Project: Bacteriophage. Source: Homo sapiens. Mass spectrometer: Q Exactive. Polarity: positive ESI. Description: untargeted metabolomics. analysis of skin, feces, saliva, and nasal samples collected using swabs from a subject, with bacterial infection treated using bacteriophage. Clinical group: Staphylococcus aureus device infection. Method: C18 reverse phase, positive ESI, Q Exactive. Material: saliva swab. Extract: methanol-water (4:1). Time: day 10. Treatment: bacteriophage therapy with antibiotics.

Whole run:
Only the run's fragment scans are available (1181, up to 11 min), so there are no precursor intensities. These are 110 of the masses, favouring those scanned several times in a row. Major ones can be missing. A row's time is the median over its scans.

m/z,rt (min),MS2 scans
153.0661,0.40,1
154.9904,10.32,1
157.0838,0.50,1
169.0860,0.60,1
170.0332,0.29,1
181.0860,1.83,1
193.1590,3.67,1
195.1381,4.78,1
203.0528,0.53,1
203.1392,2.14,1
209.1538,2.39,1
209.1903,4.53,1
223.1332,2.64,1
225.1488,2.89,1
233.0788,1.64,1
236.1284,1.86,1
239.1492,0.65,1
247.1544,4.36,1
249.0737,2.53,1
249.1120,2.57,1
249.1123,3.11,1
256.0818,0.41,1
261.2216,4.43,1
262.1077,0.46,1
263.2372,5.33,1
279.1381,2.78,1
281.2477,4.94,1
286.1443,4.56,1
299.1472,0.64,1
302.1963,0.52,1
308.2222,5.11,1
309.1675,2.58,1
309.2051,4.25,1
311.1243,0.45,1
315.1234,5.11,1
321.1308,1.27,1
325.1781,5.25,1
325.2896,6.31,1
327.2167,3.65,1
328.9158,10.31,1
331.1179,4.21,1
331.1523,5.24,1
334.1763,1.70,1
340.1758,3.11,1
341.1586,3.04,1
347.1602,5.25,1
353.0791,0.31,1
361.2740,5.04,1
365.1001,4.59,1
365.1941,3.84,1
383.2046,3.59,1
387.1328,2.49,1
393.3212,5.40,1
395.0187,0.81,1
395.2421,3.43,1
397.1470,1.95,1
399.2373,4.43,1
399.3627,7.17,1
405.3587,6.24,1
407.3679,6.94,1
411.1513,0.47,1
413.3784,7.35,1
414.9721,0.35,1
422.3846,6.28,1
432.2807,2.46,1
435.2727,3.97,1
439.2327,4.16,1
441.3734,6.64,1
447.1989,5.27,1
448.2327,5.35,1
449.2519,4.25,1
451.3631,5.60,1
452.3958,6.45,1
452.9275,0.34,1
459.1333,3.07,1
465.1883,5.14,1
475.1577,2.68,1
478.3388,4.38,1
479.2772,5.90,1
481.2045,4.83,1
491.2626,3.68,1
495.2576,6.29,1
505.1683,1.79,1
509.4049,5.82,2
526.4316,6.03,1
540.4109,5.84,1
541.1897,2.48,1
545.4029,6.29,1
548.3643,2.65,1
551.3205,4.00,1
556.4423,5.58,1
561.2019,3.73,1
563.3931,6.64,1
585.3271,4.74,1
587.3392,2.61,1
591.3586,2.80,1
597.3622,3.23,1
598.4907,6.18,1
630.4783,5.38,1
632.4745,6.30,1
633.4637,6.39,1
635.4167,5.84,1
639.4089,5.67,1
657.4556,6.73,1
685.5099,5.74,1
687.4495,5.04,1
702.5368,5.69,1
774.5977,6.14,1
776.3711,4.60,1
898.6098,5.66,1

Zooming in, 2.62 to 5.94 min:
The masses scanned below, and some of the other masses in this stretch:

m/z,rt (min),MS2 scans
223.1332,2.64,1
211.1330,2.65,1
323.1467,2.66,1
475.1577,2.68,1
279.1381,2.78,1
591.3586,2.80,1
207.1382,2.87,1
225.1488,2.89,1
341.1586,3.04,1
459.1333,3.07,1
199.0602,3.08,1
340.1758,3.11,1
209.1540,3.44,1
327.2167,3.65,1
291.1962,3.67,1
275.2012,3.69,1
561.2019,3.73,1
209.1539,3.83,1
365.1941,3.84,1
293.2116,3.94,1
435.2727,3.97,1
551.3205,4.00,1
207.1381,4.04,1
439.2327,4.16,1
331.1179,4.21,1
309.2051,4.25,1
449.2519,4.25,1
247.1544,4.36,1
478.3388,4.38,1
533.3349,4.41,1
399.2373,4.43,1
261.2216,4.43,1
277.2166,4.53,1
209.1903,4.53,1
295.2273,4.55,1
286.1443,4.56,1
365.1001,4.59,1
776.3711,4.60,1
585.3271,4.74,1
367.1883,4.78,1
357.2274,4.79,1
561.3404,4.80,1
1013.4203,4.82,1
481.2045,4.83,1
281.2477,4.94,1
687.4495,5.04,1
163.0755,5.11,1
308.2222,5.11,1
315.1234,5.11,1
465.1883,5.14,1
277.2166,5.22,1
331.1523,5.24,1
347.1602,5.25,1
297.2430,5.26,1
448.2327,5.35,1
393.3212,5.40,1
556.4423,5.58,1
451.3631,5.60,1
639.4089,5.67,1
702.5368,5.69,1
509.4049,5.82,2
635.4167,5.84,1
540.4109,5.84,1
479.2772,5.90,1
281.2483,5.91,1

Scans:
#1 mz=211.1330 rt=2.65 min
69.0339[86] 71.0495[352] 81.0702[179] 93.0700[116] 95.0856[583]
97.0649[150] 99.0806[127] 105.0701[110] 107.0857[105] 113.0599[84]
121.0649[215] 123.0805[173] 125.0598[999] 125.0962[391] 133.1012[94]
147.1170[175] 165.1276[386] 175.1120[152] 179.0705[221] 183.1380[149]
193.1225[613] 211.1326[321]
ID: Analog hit: 2-(6-hydroxy-6-methyloctyl)-2H-furan-5-one | CCC(C)(O)CCCCCC1C=CC(=O)O1 | [M+H-H2O]+ | delta +1.9793 | +O -CH2. That gives C12H19O3+. The link is tentative.
Peak assignments:
211.1326 = precursor
193.1225 = C12H17O2+
175.1120 = C12H15O+
165.1276 = C11H17O+
147.1170 = C11H15+
133.1012 = C10H13+
125.0962 = C8H13O+
125.0598 = C7H9O2+
123.0805 = C8H11O+
121.0649 = C8H9O+
113.0599 = C6H9O2+
107.0857 = C8H11+
105.0701 = C8H9+
99.0806 = C6H11O+
97.0649 = C6H9O+
95.0856 = C7H11+
93.0700 = C7H9+
81.0702 = C6H9+
71.0495 = C4H7O+
69.0339 = C4H5O+

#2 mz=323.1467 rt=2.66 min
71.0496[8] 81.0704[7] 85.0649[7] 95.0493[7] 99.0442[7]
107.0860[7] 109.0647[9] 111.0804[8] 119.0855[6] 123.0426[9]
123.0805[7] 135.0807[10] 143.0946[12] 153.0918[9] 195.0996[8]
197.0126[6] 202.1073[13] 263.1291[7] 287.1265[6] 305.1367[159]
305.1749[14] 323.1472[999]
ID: Likely formula C15H24O6 ([M+Na]+, ion C15H24NaO6+). (p = 0.94).
Peak assignments:
323.1472 = precursor
305.1367 = C15H22NaO5+
263.1291 = C15H19O4+
195.0996 = C9H16NaO3+
153.0918 = C9H13O2+
135.0807 = C9H11O+
123.0805 = C8H11O+
123.0426 = C5H8NaO2+
111.0804 = C7H11O+
109.0647 = C7H9O+
107.0860 = C8H11+
99.0442 = C5H7O2+
95.0493 = C6H7O+
85.0649 = C5H9O+
81.0704 = C6H9+
71.0496 = C4H7O+

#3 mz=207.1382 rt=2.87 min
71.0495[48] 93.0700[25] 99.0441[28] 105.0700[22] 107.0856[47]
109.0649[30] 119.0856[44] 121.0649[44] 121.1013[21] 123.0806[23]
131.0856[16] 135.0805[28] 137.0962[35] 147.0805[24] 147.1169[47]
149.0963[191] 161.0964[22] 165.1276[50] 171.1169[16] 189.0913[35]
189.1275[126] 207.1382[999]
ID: Ion formula C13H19O2+; adduct and structure open. (p = 1.00).
Peak assignments:
207.1382 = precursor
189.1275 = C13H17O+
171.1169 = C13H15+
165.1276 = C11H17O+
161.0964 = C11H13O+
149.0963 = C10H13O+
147.1169 = C11H15+
147.0805 = C10H11O+
137.0962 = C9H13O+
135.0805 = C9H11O+
131.0856 = C10H11+
123.0806 = C8H11O+
121.1013 = C9H13+
121.0649 = C8H9O+
119.0856 = C9H11+
109.0649 = C7H9O+
107.0856 = C8H11+
105.0700 = C8H9+
99.0441 = C5H7O2+
93.0700 = C7H9+
71.0495 = C4H7O+

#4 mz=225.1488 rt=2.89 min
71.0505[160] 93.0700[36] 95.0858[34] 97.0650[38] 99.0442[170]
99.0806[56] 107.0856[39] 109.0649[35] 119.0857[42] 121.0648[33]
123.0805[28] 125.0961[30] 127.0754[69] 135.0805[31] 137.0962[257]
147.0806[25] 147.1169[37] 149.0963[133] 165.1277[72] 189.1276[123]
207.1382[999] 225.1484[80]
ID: Likely formula C13H20O3 ([M+H]+, ion C13H21O3+). (p = 0.91).
Peak assignments:
225.1484 = precursor
207.1382 = C13H19O2+
189.1276 = C13H17O+
165.1277 = C11H17O+
149.0963 = C10H13O+
137.0962 = C9H13O+
127.0754 = C7H11O2+
119.0857 = C9H11+
99.0806 = C6H11O+
99.0442 = C5H7O2+

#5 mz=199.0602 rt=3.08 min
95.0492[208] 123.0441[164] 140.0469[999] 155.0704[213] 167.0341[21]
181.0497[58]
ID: Syringic acid, C9H10O5, [M+H]+, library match (level 2). SMILES COc1cc(C(=O)O)cc(OC)c1O.
Peak assignments:
181.0497 = C9H9O4+
167.0341 = C8H7O4+
155.0704 = C8H11O3+
140.0469 = C7H8O3+•
123.0441 = C7H7O2+
95.0492 = C6H7O+

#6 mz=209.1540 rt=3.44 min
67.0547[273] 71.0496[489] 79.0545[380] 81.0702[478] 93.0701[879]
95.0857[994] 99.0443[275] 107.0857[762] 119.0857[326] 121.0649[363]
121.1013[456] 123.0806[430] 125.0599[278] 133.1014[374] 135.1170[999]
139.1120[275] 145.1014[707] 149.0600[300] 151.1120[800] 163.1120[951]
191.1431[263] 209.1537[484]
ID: Ion formula C13H21O2+; adduct and structure open. (p = 1.00).
Peak assignments:
209.1537 = precursor
191.1431 = C13H19O+
163.1120 = C11H15O+
151.1120 = C10H15O+
145.1014 = C11H13+
139.1120 = C9H15O+
135.1170 = C10H15+
133.1014 = C10H13+
125.0599 = C7H9O2+
123.0806 = C8H11O+
121.1013 = C9H13+
121.0649 = C8H9O+
119.0857 = C9H11+
107.0857 = C8H11+
99.0443 = C5H7O2+
95.0857 = C7H11+
93.0701 = C7H9+
81.0702 = C6H9+
79.0545 = C6H7+
71.0496 = C4H7O+
67.0547 = C5H7+

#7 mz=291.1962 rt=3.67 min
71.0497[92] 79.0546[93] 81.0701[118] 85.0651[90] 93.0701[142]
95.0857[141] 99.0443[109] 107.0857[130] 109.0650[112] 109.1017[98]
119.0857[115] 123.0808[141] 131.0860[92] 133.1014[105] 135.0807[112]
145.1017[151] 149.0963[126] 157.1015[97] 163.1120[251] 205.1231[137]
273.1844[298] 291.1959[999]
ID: Ion formula C18H27O3+; adduct and structure open. (p = 1.00).
Peak assignments:
291.1959 = precursor
273.1844 = C18H25O2+
205.1231 = C13H17O2+
163.1120 = C11H15O+
157.1015 = C12H13+
149.0963 = C10H13O+
145.1017 = C11H13+
135.0807 = C9H11O+
133.1014 = C10H13+
131.0860 = C10H11+
123.0808 = C8H11O+
119.0857 = C9H11+
109.1017 = C8H13+
109.0650 = C7H9O+
107.0857 = C8H11+
99.0443 = C5H7O2+
95.0857 = C7H11+
93.0701 = C7H9+
85.0651 = C5H9O+
81.0701 = C6H9+
79.0546 = C6H7+
71.0497 = C4H7O+

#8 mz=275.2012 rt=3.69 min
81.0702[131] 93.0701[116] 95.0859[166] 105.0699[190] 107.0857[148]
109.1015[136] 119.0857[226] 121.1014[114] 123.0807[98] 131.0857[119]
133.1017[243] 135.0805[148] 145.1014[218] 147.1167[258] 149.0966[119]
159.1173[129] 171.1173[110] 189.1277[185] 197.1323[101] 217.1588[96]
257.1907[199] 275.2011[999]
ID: Ion formula C18H27O2+; adduct and structure open. (p = 1.00).
Peak assignments:
275.2011 = precursor
257.1907 = C18H25O+
217.1588 = C15H21O+
197.1323 = C15H17+
189.1277 = C13H17O+
171.1173 = C13H15+
159.1173 = C12H15+
149.0966 = C10H13O+
147.1167 = C11H15+
145.1014 = C11H13+
135.0805 = C9H11O+
133.1017 = C10H13+
131.0857 = C10H11+
123.0807 = C8H11O+
121.1014 = C9H13+
119.0857 = C9H11+
109.1015 = C8H13+
107.0857 = C8H11+
105.0699 = C8H9+
95.0859 = C7H11+
93.0701 = C7H9+
81.0702 = C6H9+

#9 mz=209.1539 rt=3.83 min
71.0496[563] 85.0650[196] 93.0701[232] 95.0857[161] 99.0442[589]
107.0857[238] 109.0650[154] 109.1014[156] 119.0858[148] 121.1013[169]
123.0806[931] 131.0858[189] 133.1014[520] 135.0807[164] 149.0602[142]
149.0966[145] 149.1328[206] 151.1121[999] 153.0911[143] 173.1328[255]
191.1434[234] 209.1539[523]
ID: Ion formula C13H21O2+; adduct and structure open. (p = 1.00).
Peak assignments:
209.1539 = precursor
191.1434 = C13H19O+
173.1328 = C13H17+
153.0911 = C9H13O2+
151.1121 = C10H15O+
149.1328 = C11H17+
149.0966 = C10H13O+
135.0807 = C9H11O+
133.1014 = C10H13+
131.0858 = C10H11+
123.0806 = C8H11O+
121.1013 = C9H13+
119.0858 = C9H11+
109.1014 = C8H13+
109.0650 = C7H9O+
107.0857 = C8H11+
99.0442 = C5H7O2+
95.0857 = C7H11+
93.0701 = C7H9+
85.0650 = C5H9O+
71.0496 = C4H7O+

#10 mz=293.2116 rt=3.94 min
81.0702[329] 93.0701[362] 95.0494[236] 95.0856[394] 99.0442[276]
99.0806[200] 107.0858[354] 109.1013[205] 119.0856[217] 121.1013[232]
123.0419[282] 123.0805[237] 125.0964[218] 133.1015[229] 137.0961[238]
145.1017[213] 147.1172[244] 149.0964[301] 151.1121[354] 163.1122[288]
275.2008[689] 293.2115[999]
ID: Ion formula C18H29O3+; adduct and structure open. (p = 1.00). Likely class: Fatty Acyls.
Peak assignments:
293.2115 = precursor
275.2008 = C18H27O2+
163.1122 = C11H15O+
151.1121 = C10H15O+
149.0964 = C10H13O+
147.1172 = C11H15+
145.1017 = C11H13+
137.0961 = C9H13O+
133.1015 = C10H13+
125.0964 = C8H13O+
123.0805 = C8H11O+
121.1013 = C9H13+
119.0856 = C9H11+
109.1013 = C8H13+
107.0858 = C8H11+
99.0806 = C6H11O+
99.0442 = C5H7O2+
95.0856 = C7H11+
95.0494 = C6H7O+
93.0701 = C7H9+
81.0702 = C6H9+

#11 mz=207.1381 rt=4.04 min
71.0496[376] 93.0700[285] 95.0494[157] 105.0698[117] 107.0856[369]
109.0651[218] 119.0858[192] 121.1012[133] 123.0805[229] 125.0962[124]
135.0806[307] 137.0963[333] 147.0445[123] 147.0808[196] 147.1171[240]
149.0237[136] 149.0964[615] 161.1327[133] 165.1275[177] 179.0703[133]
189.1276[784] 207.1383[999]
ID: Likely formula C13H18O2 ([M+H]+, ion C13H19O2+). (p = 0.78).
Peak assignments:
207.1383 = precursor
189.1276 = C13H17O+
165.1275 = C11H17O+
161.1327 = C12H17+
149.0964 = C10H13O+
147.1171 = C11H15+
147.0808 = C10H11O+
137.0963 = C9H13O+
135.0806 = C9H11O+
125.0962 = C8H13O+
123.0805 = C8H11O+
121.1012 = C9H13+
119.0858 = C9H11+
109.0651 = C7H9O+
107.0856 = C8H11+
105.0698 = C8H9+
95.0494 = C6H7O+
93.0700 = C7H9+
71.0496 = C4H7O+
Structure candidates for C13H18O2 [M+H]+, most likely first:
4-Oxo-b-ionone, CC(=O)C=CC1=C(C)C(=O)CCC1(C)C, p=7%
CC1=CCC2(O1)C(C)=CC(=O)CC2(C)C, p=6%
3,5,5-trimethyl-4-[(E)-3-oxobut-1-enyl]cyclohex-3-en-1-one, CC(=O)C=CC1=C(C)CC(=O)CC1(C)C, p=5%
something else, p=82%

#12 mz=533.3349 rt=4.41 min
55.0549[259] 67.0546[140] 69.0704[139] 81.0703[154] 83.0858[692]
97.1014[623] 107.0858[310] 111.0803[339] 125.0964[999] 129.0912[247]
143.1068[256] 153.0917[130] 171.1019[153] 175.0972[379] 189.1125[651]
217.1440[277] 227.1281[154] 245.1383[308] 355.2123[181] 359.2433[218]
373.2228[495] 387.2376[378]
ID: Ion formula probably C27H49O10+.
Peak assignments:
387.2376 = C20H35O7+
373.2228 = C19H33O7+
359.2433 = C19H35O6+
355.2123 = C19H31O6+
245.1383 = C12H21O5+
227.1281 = C12H19O4+
217.1440 = C11H21O4+
189.1125 = C9H17O4+
175.0972 = C8H15O4+
171.1019 = C9H15O3+
153.0917 = C9H13O2+
143.1068 = C8H15O2+
129.0912 = C7H13O2+
125.0964 = C8H13O+
111.0803 = C7H11O+
107.0858 = C8H11+
97.1014 = C7H13+
83.0858 = C6H11+
81.0703 = C6H9+
69.0704 = C5H9+
67.0546 = C5H7+
55.0549 = C4H7+

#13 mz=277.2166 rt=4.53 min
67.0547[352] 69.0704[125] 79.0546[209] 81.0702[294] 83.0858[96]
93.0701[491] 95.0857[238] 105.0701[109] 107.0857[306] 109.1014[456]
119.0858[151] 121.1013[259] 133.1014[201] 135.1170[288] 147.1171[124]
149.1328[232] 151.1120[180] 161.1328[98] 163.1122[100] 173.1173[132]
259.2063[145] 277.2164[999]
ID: Ion formula C18H29O2+; adduct and structure open. (p = 1.00).
Peak assignments:
277.2164 = precursor
259.2063 = C18H27O+
163.1122 = C11H15O+
161.1328 = C12H17+
151.1120 = C10H15O+
149.1328 = C11H17+
147.1171 = C11H15+
135.1170 = C10H15+
133.1014 = C10H13+
121.1013 = C9H13+
119.0858 = C9H11+
109.1014 = C8H13+
107.0857 = C8H11+
105.0701 = C8H9+
95.0857 = C7H11+
93.0701 = C7H9+
83.0858 = C6H11+
81.0702 = C6H9+
79.0546 = C6H7+
69.0704 = C5H9+
67.0547 = C5H7+

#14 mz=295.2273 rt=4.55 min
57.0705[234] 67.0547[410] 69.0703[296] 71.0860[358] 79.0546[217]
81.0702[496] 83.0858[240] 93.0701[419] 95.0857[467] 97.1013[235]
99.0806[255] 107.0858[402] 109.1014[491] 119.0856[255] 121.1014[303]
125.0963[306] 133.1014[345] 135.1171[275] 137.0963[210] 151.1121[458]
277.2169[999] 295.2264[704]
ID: Ion formula C18H31O3+; adduct and structure open. (p = 1.00).
Peak assignments:
295.2264 = precursor
277.2169 = C18H29O2+
151.1121 = C10H15O+
137.0963 = C9H13O+
135.1171 = C10H15+
133.1014 = C10H13+
125.0963 = C8H13O+
121.1014 = C9H13+
119.0856 = C9H11+
109.1014 = C8H13+
107.0858 = C8H11+
99.0806 = C6H11O+
97.1013 = C7H13+
95.0857 = C7H11+
93.0701 = C7H9+
83.0858 = C6H11+
81.0702 = C6H9+
79.0546 = C6H7+
71.0860 = C5H11+
69.0703 = C5H9+
67.0547 = C5H7+
57.0705 = C4H9+

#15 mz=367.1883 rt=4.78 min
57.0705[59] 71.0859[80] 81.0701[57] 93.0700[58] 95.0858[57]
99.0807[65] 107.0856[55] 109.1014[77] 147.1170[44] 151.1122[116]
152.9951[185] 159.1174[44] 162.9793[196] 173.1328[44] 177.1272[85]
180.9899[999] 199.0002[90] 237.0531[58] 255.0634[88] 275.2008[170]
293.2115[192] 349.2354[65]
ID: Likely formula C16H31O7P ([M+H]+, ion C16H32O7P+). (p = 0.92).
Peak assignments:
255.0634 = C8H16O7P+
237.0531 = C8H14O6P+
199.0002 = C4H8O7P+
180.9899 = C4H6O6P+
177.1272 = C12H17O+
173.1328 = C13H17+
162.9793 = C4H4O5P+
159.1174 = C12H15+
152.9951 = C3H6O5P+
151.1122 = C10H15O+
147.1170 = C11H15+
109.1014 = C8H13+
107.0856 = C8H11+
99.0807 = C6H11O+
95.0858 = C7H11+
93.0700 = C7H9+
81.0701 = C6H9+
71.0859 = C5H11+
57.0705 = C4H9+

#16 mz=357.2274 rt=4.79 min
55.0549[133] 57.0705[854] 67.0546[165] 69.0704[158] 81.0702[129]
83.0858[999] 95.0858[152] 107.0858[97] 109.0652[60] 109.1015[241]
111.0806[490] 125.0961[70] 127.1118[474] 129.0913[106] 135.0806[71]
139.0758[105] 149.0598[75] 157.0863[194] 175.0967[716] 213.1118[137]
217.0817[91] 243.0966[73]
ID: Ion formula probably C19H33O6+. (p = 0.69).
Peak assignments:
213.1118 = C11H17O4+
175.0967 = C8H15O4+
157.0863 = C8H13O3+
149.0598 = C9H9O2+
139.0758 = C8H11O2+
135.0806 = C9H11O+
129.0913 = C7H13O2+
127.1118 = C8H15O+
125.0961 = C8H13O+
111.0806 = C7H11O+
109.1015 = C8H13+
109.0652 = C7H9O+
107.0858 = C8H11+
95.0858 = C7H11+
83.0858 = C6H11+
81.0702 = C6H9+
69.0704 = C5H9+
67.0546 = C5H7+
57.0705 = C4H9+
55.0549 = C4H7+

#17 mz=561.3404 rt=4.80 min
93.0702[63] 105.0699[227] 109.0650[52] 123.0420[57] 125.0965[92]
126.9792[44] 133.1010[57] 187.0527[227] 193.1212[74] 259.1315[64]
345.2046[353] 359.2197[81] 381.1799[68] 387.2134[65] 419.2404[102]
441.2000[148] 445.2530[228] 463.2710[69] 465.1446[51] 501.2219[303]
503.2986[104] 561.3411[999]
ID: Likely formula C30H50O8 ([M+Na]+, ion C30H50NaO8+). (p = 0.82).
Peak assignments:
561.3411 = precursor
503.2986 = C27H44NaO7+
463.2710 = C26H39O7+
419.2404 = C22H36NaO6+
387.2134 = C21H32NaO5+
359.2197 = C20H32NaO4+
345.2046 = C19H30NaO4+
259.1315 = C14H20NaO3+
193.1212 = C10H18NaO2+
133.1010 = C10H13+
125.0965 = C8H13O+
123.0420 = C5H8NaO2+
109.0650 = C7H9O+
105.0699 = C8H9+
93.0702 = C7H9+

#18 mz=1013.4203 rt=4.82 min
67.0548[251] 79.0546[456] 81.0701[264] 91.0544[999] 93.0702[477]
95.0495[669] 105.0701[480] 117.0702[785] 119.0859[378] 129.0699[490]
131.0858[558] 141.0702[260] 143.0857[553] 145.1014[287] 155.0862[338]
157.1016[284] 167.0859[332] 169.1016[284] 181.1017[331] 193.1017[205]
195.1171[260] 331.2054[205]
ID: By mass alone: 169.1016 C13H13+, 157.1016 C12H13+, 155.0862 C12H11+, 145.1014 C11H13+, 143.0857 C11H11+, 141.0702 C11H9+, 131.0858 C10H11+, 129.0699 C10H9+, 119.0859 C9H11+, 117.0702 C9H9+, 105.0701 C8H9+, 95.0495 C6H7O+, 93.0702 C7H9+, 91.0544 C7H7+, 81.0701 C6H9+, 79.0546 C6H7+, 67.0548 C5H7+. Possible markers: 91.0544 (benzyl or tropylium). No confident formula. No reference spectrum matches.

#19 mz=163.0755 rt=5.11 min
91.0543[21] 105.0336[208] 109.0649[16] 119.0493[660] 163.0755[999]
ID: Ion formula C10H11O2+; adduct and structure open. (p = 1.00).
Peak assignments:
163.0755 = precursor
119.0493 = C8H7O+
105.0336 = C7H5O+

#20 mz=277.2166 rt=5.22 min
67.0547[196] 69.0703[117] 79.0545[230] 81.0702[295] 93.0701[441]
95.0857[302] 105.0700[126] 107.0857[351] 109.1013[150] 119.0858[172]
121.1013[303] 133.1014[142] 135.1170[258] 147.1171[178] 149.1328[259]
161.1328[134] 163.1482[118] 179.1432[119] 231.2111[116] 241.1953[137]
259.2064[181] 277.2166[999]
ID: Ion formula C18H29O2+; adduct and structure open. (p = 1.00).
Peak assignments:
277.2166 = precursor
259.2064 = C18H27O+
241.1953 = C18H25+
231.2111 = C17H27+
179.1432 = C12H19O+
163.1482 = C12H19+
161.1328 = C12H17+
149.1328 = C11H17+
147.1171 = C11H15+
135.1170 = C10H15+
133.1014 = C10H13+
121.1013 = C9H13+
119.0858 = C9H11+
109.1013 = C8H13+
107.0857 = C8H11+
105.0700 = C8H9+
95.0857 = C7H11+
93.0701 = C7H9+
81.0702 = C6H9+
79.0545 = C6H7+
69.0703 = C5H9+
67.0547 = C5H7+

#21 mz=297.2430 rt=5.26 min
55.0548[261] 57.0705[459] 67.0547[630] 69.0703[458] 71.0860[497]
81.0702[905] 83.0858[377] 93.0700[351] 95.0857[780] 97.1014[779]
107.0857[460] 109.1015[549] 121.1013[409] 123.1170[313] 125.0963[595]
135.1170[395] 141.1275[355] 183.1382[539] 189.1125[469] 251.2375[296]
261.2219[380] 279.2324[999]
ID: Ion formula C18H33O3+; adduct and structure open. (p = 1.00).
Peak assignments:
279.2324 = C18H31O2+
261.2219 = C18H29O+
251.2375 = C17H31O+
183.1382 = C11H19O2+
141.1275 = C9H17O+
135.1170 = C10H15+
125.0963 = C8H13O+
123.1170 = C9H15+
121.1013 = C9H13+
109.1015 = C8H13+
107.0857 = C8H11+
97.1014 = C7H13+
95.0857 = C7H11+
93.0700 = C7H9+
83.0858 = C6H11+
81.0702 = C6H9+
71.0860 = C5H11+
69.0703 = C5H9+
67.0547 = C5H7+
57.0705 = C4H9+
55.0548 = C4H7+

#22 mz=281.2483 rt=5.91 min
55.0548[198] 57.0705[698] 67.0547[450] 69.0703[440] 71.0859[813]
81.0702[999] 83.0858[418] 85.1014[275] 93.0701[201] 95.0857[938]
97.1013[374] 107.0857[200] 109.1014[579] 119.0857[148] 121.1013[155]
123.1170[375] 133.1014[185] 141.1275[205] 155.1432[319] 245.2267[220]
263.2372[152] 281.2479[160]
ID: Ion formula probably C18H33O2+. A better scan would help confirm this. (p = 0.88).
Peak assignments:
281.2479 = precursor
263.2372 = C18H31O+
245.2267 = C18H29+
155.1432 = C10H19O+
141.1275 = C9H17O+
133.1014 = C10H13+
123.1170 = C9H15+
121.1013 = C9H13+
119.0857 = C9H11+
109.1014 = C8H13+
107.0857 = C8H11+
97.1013 = C7H13+
95.0857 = C7H11+
93.0701 = C7H9+
85.1014 = C6H13+
83.0858 = C6H11+
81.0702 = C6H9+
71.0859 = C5H11+
69.0703 = C5H9+
67.0547 = C5H7+
57.0705 = C4H9+
55.0548 = C4H7+

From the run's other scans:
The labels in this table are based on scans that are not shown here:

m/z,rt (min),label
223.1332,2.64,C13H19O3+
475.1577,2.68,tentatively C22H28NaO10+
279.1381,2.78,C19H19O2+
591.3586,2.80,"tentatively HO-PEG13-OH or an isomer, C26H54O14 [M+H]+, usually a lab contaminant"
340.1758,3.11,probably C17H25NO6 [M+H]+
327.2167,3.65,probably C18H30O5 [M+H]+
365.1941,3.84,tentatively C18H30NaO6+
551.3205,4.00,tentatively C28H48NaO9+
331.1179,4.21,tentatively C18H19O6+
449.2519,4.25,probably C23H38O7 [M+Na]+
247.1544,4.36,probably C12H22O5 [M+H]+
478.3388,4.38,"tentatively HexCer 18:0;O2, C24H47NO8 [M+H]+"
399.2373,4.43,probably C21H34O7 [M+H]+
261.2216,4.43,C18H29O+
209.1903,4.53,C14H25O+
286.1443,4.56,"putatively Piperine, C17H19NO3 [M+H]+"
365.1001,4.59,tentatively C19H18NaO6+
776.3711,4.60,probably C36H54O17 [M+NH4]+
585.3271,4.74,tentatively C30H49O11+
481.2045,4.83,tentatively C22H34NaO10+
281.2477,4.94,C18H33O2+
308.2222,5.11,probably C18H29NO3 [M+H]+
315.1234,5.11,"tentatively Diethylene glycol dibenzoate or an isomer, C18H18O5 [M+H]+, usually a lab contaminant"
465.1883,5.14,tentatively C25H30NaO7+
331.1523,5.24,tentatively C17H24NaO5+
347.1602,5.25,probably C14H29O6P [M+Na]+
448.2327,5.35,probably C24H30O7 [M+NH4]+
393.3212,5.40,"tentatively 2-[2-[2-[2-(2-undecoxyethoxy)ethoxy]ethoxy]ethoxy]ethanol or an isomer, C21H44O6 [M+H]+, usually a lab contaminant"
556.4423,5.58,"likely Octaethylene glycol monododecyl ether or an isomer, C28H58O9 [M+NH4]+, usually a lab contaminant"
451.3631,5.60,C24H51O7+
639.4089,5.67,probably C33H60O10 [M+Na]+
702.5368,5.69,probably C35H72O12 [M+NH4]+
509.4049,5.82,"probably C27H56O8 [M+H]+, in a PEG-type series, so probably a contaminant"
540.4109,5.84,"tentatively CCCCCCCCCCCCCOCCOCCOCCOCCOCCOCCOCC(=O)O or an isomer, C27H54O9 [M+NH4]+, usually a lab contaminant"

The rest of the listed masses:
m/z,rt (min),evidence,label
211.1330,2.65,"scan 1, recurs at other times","C12H19O3+ (perhaps background, or a peak's tail)"
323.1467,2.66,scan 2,probably C15H24O6 [M+Na]+
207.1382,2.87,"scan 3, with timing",probably [M+H-H2O]+ of the molecule that gives 225.1488 (C13H20O3)
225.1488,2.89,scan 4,probably C13H20O3 [M+H]+
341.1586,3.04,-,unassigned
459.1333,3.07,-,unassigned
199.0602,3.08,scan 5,"putatively Syringic acid, C9H10O5 [M+H]+"
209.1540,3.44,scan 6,C13H21O2+
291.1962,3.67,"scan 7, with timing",probably [M+H-2H2O]+ of the molecule that gives 327.2167 (C18H30O5)
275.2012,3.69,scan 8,C18H27O2+
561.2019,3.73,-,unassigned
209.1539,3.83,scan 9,C13H21O2+
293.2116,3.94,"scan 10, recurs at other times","C18H29O3+ (perhaps background, or a peak's tail)"
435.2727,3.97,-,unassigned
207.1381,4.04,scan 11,probably C13H18O2 [M+H]+
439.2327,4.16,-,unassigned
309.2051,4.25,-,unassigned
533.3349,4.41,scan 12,tentatively C27H49O10+
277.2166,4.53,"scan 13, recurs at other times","C18H29O2+ (perhaps background, or a peak's tail)"
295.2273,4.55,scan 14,C18H31O3+
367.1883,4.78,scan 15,probably C16H31O7P [M+H]+
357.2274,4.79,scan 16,tentatively C19H33O6+
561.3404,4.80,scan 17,probably C30H50O8 [M+Na]+
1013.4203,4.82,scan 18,unassigned
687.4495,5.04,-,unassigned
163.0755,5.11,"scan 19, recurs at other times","C10H11O2+ (perhaps background, or a peak's tail)"
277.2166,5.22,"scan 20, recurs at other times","C18H29O2+ (perhaps background, or a peak's tail)"
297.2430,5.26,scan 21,C18H33O3+
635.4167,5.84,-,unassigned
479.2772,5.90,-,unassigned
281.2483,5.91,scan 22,tentatively C18H33O2+

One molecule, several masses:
- At 2.89 min, 2 masses probably come from one molecule, C13H20O3: 225.1488 [M+H]+ and 207.1382 [M+H-H2O]+.
- At 3.65 min, 2 masses probably come from one molecule, C18H30O5: 327.2167 [M+H]+ and 291.1962 [M+H-2H2O]+.